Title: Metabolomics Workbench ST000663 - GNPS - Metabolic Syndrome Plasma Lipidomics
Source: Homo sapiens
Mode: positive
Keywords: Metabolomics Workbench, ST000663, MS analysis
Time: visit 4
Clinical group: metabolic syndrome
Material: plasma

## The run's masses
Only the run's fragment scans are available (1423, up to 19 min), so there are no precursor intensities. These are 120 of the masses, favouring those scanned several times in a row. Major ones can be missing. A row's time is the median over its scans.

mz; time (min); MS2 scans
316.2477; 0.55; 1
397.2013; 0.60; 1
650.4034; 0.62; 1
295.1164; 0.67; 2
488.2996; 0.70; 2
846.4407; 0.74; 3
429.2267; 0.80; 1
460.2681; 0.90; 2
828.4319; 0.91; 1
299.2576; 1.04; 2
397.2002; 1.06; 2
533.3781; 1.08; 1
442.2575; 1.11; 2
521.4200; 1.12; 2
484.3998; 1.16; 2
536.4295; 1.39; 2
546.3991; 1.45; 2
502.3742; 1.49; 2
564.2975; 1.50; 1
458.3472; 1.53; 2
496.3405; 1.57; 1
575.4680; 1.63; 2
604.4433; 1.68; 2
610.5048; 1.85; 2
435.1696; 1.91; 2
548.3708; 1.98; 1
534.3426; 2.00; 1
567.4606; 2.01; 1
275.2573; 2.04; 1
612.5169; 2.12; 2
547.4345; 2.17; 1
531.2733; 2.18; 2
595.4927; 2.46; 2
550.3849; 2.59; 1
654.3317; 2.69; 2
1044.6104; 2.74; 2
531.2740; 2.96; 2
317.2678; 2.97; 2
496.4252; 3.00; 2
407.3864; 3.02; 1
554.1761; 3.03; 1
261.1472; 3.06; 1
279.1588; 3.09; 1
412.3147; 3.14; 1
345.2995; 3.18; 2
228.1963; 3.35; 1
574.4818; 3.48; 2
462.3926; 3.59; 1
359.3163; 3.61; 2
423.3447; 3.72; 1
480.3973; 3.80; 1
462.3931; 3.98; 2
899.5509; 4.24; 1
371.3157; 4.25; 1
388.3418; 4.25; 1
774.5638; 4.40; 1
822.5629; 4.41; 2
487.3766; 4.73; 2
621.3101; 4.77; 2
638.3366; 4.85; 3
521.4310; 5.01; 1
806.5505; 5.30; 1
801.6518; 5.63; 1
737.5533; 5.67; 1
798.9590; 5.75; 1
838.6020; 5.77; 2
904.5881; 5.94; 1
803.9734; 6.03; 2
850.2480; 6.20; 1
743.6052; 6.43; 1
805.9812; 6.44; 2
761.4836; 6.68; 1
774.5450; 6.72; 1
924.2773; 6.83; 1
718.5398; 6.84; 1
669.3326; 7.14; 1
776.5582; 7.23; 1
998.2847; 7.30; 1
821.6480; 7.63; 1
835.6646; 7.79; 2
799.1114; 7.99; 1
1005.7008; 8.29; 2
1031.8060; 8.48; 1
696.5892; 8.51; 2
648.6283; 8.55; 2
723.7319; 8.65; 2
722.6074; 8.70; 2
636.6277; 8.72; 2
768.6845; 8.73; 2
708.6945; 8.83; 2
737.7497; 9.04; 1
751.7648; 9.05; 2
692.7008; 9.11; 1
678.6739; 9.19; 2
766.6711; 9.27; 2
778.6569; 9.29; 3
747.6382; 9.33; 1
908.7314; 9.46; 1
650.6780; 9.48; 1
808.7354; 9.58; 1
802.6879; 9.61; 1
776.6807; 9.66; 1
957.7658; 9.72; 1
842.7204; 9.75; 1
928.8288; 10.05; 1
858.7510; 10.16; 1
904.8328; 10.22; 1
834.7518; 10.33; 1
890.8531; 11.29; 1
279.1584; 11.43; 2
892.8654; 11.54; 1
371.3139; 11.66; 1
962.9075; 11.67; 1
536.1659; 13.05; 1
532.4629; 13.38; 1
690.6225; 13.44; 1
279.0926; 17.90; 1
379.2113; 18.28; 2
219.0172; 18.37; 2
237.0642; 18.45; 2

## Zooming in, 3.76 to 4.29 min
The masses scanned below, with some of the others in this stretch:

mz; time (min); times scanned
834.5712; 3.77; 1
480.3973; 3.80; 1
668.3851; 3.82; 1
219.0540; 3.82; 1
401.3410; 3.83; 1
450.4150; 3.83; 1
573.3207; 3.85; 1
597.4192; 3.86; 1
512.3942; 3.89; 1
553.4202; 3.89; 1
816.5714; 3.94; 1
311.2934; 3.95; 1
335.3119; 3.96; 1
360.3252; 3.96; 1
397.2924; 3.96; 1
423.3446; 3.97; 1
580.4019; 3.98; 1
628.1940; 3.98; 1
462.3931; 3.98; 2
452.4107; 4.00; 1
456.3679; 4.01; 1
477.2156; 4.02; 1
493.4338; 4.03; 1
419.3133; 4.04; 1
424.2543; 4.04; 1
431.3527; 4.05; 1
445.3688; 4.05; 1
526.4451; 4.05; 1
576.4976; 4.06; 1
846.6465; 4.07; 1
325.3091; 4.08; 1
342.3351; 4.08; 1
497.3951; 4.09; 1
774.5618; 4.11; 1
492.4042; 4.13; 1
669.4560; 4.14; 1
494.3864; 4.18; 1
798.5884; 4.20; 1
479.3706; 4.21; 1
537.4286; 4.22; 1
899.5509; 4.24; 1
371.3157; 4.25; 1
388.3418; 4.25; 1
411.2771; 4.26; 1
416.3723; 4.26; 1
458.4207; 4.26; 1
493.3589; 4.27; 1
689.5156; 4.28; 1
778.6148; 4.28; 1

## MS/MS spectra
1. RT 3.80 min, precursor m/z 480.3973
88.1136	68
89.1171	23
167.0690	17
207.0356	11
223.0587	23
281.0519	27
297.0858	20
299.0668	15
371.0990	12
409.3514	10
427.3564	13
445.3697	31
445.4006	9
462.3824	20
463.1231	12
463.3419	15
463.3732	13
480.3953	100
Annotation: Neutral losses: NH3 to 463.3732.

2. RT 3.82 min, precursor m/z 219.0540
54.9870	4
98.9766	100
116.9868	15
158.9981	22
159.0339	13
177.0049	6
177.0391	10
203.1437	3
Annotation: Reads as metal adduct ion. Estimated probability 0.60.

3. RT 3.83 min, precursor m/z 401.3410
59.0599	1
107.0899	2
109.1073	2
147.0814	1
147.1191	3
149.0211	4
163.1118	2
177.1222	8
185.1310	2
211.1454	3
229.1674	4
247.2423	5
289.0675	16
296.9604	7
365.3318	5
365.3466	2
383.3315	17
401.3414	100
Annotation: The ion is C27H45O2+.

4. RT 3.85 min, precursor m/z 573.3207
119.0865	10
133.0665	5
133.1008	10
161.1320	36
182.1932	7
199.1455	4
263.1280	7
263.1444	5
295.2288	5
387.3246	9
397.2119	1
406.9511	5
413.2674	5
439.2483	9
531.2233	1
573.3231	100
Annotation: Low-mass fragments fit 161.1320 C12H17+, 133.1008 C10H13+, 119.0865 C9H11+.

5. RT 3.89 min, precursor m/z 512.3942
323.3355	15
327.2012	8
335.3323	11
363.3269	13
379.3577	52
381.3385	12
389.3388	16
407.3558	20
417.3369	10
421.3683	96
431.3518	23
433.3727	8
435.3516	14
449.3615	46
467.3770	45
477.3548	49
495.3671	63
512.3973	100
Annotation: Ion C29H54NO6+, likely [M+NH4]+ of C29H50O6; structure open. Estimated probability 0.88.
Annotated peaks:
335.3323 C23H43O+
363.3269 C24H43O2+
379.3577 C25H47O2+
381.3385 C24H45O3+
417.3369 C27H45O3+
421.3683 C27H49O3+ (C2H5NO3 lost)
431.3518 C28H47O3+
449.3615 C28H49O4+ (CH5NO2 lost)
477.3548 C29H49O5+ (H2O + NH3 lost)
495.3671 C29H51O6+ (NH3 lost)
512.3973 C29H54NO6+ (precursor)

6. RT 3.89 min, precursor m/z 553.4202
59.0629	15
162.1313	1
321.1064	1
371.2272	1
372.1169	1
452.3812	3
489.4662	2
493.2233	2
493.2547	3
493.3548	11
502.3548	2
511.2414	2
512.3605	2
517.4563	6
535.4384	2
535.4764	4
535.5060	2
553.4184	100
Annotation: The ion is C31H57N2O6+. This ion alone may not settle the call.

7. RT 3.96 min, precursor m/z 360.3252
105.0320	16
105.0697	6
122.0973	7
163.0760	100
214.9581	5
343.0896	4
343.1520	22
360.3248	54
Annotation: Low-mass fragments fit 122.0973 C8H12N+, 105.0697 C8H9+.

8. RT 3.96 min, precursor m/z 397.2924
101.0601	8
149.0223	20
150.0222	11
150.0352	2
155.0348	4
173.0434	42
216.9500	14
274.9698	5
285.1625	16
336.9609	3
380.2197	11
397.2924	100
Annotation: Best ion formula, uncertain: C21H42NaO5+.

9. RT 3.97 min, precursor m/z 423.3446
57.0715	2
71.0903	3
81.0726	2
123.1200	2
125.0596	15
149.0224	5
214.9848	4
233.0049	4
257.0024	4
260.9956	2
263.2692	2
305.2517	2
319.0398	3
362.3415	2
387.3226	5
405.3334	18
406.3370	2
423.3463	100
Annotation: Ranked ion formulas (unconfirmed): C21H47N2O6+, score 0.09. Neutral losses: H2O to 405.3334.

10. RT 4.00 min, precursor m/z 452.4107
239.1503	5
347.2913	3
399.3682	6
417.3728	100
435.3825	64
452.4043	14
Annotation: Ion C28H54NO3+, likely [M+NH4]+ of C28H50O3; structure open. Estimated probability 0.75.
Possible structures for C28H50O3 [M+NH4]+ (probability):
15-(5-nonylfuran-2-yl)pentadecanoic acid, CCCCCCCCCc1ccc(CCCCCCCCCCCCCCC(=O)O)o1 0.40
none of these 0.60
Annotated peaks:
417.3728 C28H49O2+ (H2O + NH3 lost)
435.3825 C28H51O3+ (NH3 lost)

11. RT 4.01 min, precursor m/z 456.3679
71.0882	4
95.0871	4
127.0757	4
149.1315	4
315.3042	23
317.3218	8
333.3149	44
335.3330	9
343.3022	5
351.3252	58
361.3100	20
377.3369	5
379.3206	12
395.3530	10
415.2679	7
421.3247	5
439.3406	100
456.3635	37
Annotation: The ion is C26H50NO5+. Estimated probability 0.99. Class: Fatty Acyls.
Annotated peaks:
127.0757 C7H11O2+
315.3042 C23H39+
317.3218 C23H41+
333.3149 C23H41O+
335.3330 C23H43O+
351.3252 C23H43O2+
361.3100 C24H41O2+
379.3206 C24H43O3+ (C2H7NO2 lost)
395.3530 C25H47O3+ (CH3NO2 lost)
439.3406 C26H47O5+ (NH3 lost)
456.3635 C26H50NO5+ (precursor)

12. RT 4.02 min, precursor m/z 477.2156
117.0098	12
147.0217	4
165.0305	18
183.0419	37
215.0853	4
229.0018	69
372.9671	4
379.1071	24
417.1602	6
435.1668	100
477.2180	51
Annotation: Best ion formula, uncertain: C22H39O7P2+.

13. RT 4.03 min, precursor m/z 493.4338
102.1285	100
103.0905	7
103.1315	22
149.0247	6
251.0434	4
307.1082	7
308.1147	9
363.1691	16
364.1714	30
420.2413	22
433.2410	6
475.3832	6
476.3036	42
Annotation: Best ion formula, uncertain: C30H57N2O3+. This ion alone may not settle the call.

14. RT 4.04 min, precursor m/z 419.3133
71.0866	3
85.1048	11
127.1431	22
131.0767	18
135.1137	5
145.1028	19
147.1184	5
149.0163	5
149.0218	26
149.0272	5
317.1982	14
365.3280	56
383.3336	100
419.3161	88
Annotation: Best ion formula, uncertain: C26H43O4+. The call may need more than this one scan.

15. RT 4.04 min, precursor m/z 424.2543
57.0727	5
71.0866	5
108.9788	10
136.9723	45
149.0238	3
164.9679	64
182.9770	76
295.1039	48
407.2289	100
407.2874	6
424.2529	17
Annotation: Ion C20H42NO4S2+, likely [M+NH4]+ of C20H38O4S2; structure open. Estimated probability 0.95.
Possible structures for C20H38O4S2 [M+NH4]+ (probability):
CCCCC(CC)COC(=O)CSSCC(=O)OCC(CC)CCCC 0.29
CC(C)CCCCCOC(=O)CSSCC(=O)OCCCCCC(C)C 0.14
octyl 2-[(2-octoxy-2-oxoethyl)disulfanyl]acetate, CCCCCCCCOC(=O)CSSCC(=O)OCCCCCCCC 0.07
CCCCC(C)CCOC(=O)CSSCC(=O)OCCC(C)CCCC 0.04
CC(C)CCC(C)COC(=O)CSSCC(=O)OCC(C)CCC(C)C 0.03
none of these 0.43
Annotated peaks:
71.0866 C5H11+
108.9788 C2H5OS2+
136.9723 C3H5O2S2+
164.9679 C4H5O3S2+
182.9770 C4H7O4S2+
295.1039 C12H23O4S2+
407.2289 C20H39O4S2+ (NH3 lost)
424.2529 C20H42NO4S2+ (precursor)

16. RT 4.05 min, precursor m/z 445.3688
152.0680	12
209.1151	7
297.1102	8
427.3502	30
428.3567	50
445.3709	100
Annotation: Best ion formula, uncertain: C29H49O3+. This scan alone may not settle the call.

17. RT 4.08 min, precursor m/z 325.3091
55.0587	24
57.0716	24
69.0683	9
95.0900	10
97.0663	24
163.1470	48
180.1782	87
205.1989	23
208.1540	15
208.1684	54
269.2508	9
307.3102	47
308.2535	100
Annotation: Best ion formula, uncertain: C21H41O2+. This ion alone may not settle the call.

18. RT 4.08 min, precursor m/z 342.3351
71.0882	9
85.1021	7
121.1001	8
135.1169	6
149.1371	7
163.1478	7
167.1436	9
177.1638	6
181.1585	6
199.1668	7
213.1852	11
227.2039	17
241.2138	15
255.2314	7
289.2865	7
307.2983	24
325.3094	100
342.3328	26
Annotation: Best ion formula, uncertain: C21H44NO2+. Estimated probability 0.88.
Annotated peaks:
85.1021 C6H13+
135.1169 C10H15+
163.1478 C12H19+
167.1436 C11H19O+
177.1638 C13H21+
181.1585 C12H21O+
213.1852 C13H25O2+
255.2314 C16H31O2+ (C5H13N lost)
307.2983 C21H39O+ (H2O + NH3 lost)
325.3094 C21H41O2+ (NH3 lost)

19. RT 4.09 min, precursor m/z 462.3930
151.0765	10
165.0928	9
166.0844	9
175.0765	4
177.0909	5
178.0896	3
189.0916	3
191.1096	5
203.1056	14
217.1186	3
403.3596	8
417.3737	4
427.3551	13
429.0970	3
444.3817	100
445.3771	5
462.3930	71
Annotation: Best ion formula, uncertain: C29H52NO3+. Estimated probability 0.67.
Annotated peaks:
151.0765 C9H11O2+
177.0909 C11H13O2+
203.1056 C13H15O2+
403.3596 C27H47O2+ (C2H5NO lost)
417.3737 C28H49O2+ (CH3NO lost)
427.3551 C29H47O2+ (H2O + NH3 lost)
444.3817 C29H50NO2+ (H2O lost)
462.3930 C29H52NO3+ (precursor)

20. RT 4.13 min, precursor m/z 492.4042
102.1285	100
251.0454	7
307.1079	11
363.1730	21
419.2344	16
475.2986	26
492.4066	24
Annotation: Ranked ion formulas (unconfirmed): C30H54NO4+, score 0.10. Low-mass fragments fit 102.1285 C6H16N+.

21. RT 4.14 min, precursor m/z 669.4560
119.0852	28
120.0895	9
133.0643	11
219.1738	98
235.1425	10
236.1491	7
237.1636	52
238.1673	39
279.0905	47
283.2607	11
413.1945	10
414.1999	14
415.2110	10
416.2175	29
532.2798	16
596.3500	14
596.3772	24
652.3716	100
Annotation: Low-mass fragments fit 119.0852 C9H11+.

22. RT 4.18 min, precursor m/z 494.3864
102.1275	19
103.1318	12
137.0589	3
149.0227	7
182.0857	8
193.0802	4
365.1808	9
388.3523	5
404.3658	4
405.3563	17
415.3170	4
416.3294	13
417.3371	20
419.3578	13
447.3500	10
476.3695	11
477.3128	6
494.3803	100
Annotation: Neutral losses: C2H5NO2 to 419.3578. Low-mass fragments fit 102.1275 C6H16N+.

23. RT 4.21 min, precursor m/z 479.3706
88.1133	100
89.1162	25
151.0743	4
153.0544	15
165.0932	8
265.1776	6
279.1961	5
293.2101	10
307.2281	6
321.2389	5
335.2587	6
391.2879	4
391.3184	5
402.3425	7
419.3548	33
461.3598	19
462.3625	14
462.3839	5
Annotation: Best ion formula, uncertain: C29H51O5+. Possibly formed in the source.

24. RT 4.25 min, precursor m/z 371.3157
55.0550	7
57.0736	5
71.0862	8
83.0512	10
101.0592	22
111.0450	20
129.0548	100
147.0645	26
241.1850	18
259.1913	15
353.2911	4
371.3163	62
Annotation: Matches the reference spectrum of Di(2-ethylhexyl) adipate. Formula C22H42O4, ion [M+H]+, structure C(C)C(CCCC)COC(=O)CCCCC(=O)OCC(CC)CCCC. Belongs to Fatty Acyls.
Annotated peaks:
55.0550 C4H7+
71.0862 C5H11+
101.0592 C5H9O2+
111.0450 C6H7O2+
129.0548 C6H9O3+
147.0645 C6H11O4+
259.1913 C14H27O4+ (piece *OC(=O)CCCCC(=O)OCC(CC)CCCC)
371.3163 C22H43O4+ (precursor)

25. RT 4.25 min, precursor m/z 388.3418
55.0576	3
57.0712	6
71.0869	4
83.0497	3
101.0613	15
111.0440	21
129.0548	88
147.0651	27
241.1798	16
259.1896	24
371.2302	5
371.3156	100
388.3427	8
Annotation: Comes out with scan 24, and the two masses fit one molecule, C22H42O4, as [M+H]+ there and [M+NH4]+ here. That would make the ion C22H46NO4+.
Annotated peaks:
111.0440 C6H7O2+
129.0548 C6H9O3+
147.0651 C6H11O4+
259.1896 C14H27O4+
371.3156 C22H43O4+ (NH3 lost)
388.3427 C22H46NO4+ (precursor)

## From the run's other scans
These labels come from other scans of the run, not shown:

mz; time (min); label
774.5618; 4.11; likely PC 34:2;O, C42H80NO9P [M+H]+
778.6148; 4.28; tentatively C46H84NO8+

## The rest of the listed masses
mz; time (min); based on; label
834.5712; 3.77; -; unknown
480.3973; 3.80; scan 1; unknown
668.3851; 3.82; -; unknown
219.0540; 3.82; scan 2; probably a metal adduct ion
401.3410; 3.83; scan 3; probably C27H45O2+
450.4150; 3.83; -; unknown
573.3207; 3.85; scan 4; unknown
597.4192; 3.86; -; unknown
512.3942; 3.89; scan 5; probably C29H50O6 [M+NH4]+
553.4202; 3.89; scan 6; probably C31H57N2O6+
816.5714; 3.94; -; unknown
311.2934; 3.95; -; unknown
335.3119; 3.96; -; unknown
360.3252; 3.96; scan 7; unknown
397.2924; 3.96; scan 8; tentatively C21H42NaO5+
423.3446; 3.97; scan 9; unknown
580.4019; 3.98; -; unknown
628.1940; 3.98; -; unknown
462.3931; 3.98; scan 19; tentatively C29H52NO3+
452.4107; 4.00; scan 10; probably C28H50O3 [M+NH4]+
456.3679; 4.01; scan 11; C26H50NO5+
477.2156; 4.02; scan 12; tentatively C22H39O7P2+
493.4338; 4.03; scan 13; tentatively C30H57N2O3+
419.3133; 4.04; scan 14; tentatively C26H43O4+
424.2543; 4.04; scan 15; probably C20H38O4S2 [M+NH4]+
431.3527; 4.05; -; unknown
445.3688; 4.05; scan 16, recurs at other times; tentatively C29H49O3+ (perhaps background, or a peak's tail)
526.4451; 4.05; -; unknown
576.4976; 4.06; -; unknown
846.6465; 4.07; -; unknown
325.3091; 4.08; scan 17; tentatively C21H41O2+
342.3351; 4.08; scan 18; tentatively C21H44NO2+
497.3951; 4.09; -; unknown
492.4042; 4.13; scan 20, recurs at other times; unknown (perhaps background, or a peak's tail)
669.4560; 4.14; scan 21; unknown
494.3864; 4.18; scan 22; unknown
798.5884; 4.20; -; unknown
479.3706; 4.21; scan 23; tentatively C29H51O5+
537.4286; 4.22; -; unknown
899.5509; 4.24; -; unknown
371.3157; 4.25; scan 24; putatively Di(2-ethylhexyl) adipate, C22H42O4 [M+H]+, usually a lab contaminant
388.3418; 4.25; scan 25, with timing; probably [M+NH4]+ of the molecule that gives 371.3157 (putatively Di(2-ethylhexyl) adipate), usually a lab contaminant
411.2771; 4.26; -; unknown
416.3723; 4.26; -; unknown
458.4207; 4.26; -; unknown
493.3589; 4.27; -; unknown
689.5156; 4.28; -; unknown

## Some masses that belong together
- At 4.25 min, 2 masses probably come from one molecule, putatively Di(2-ethylhexyl) adipate (C22H42O4), usually a lab contaminant: 371.3157 [M+H]+ and 388.3418 [M+NH4]+.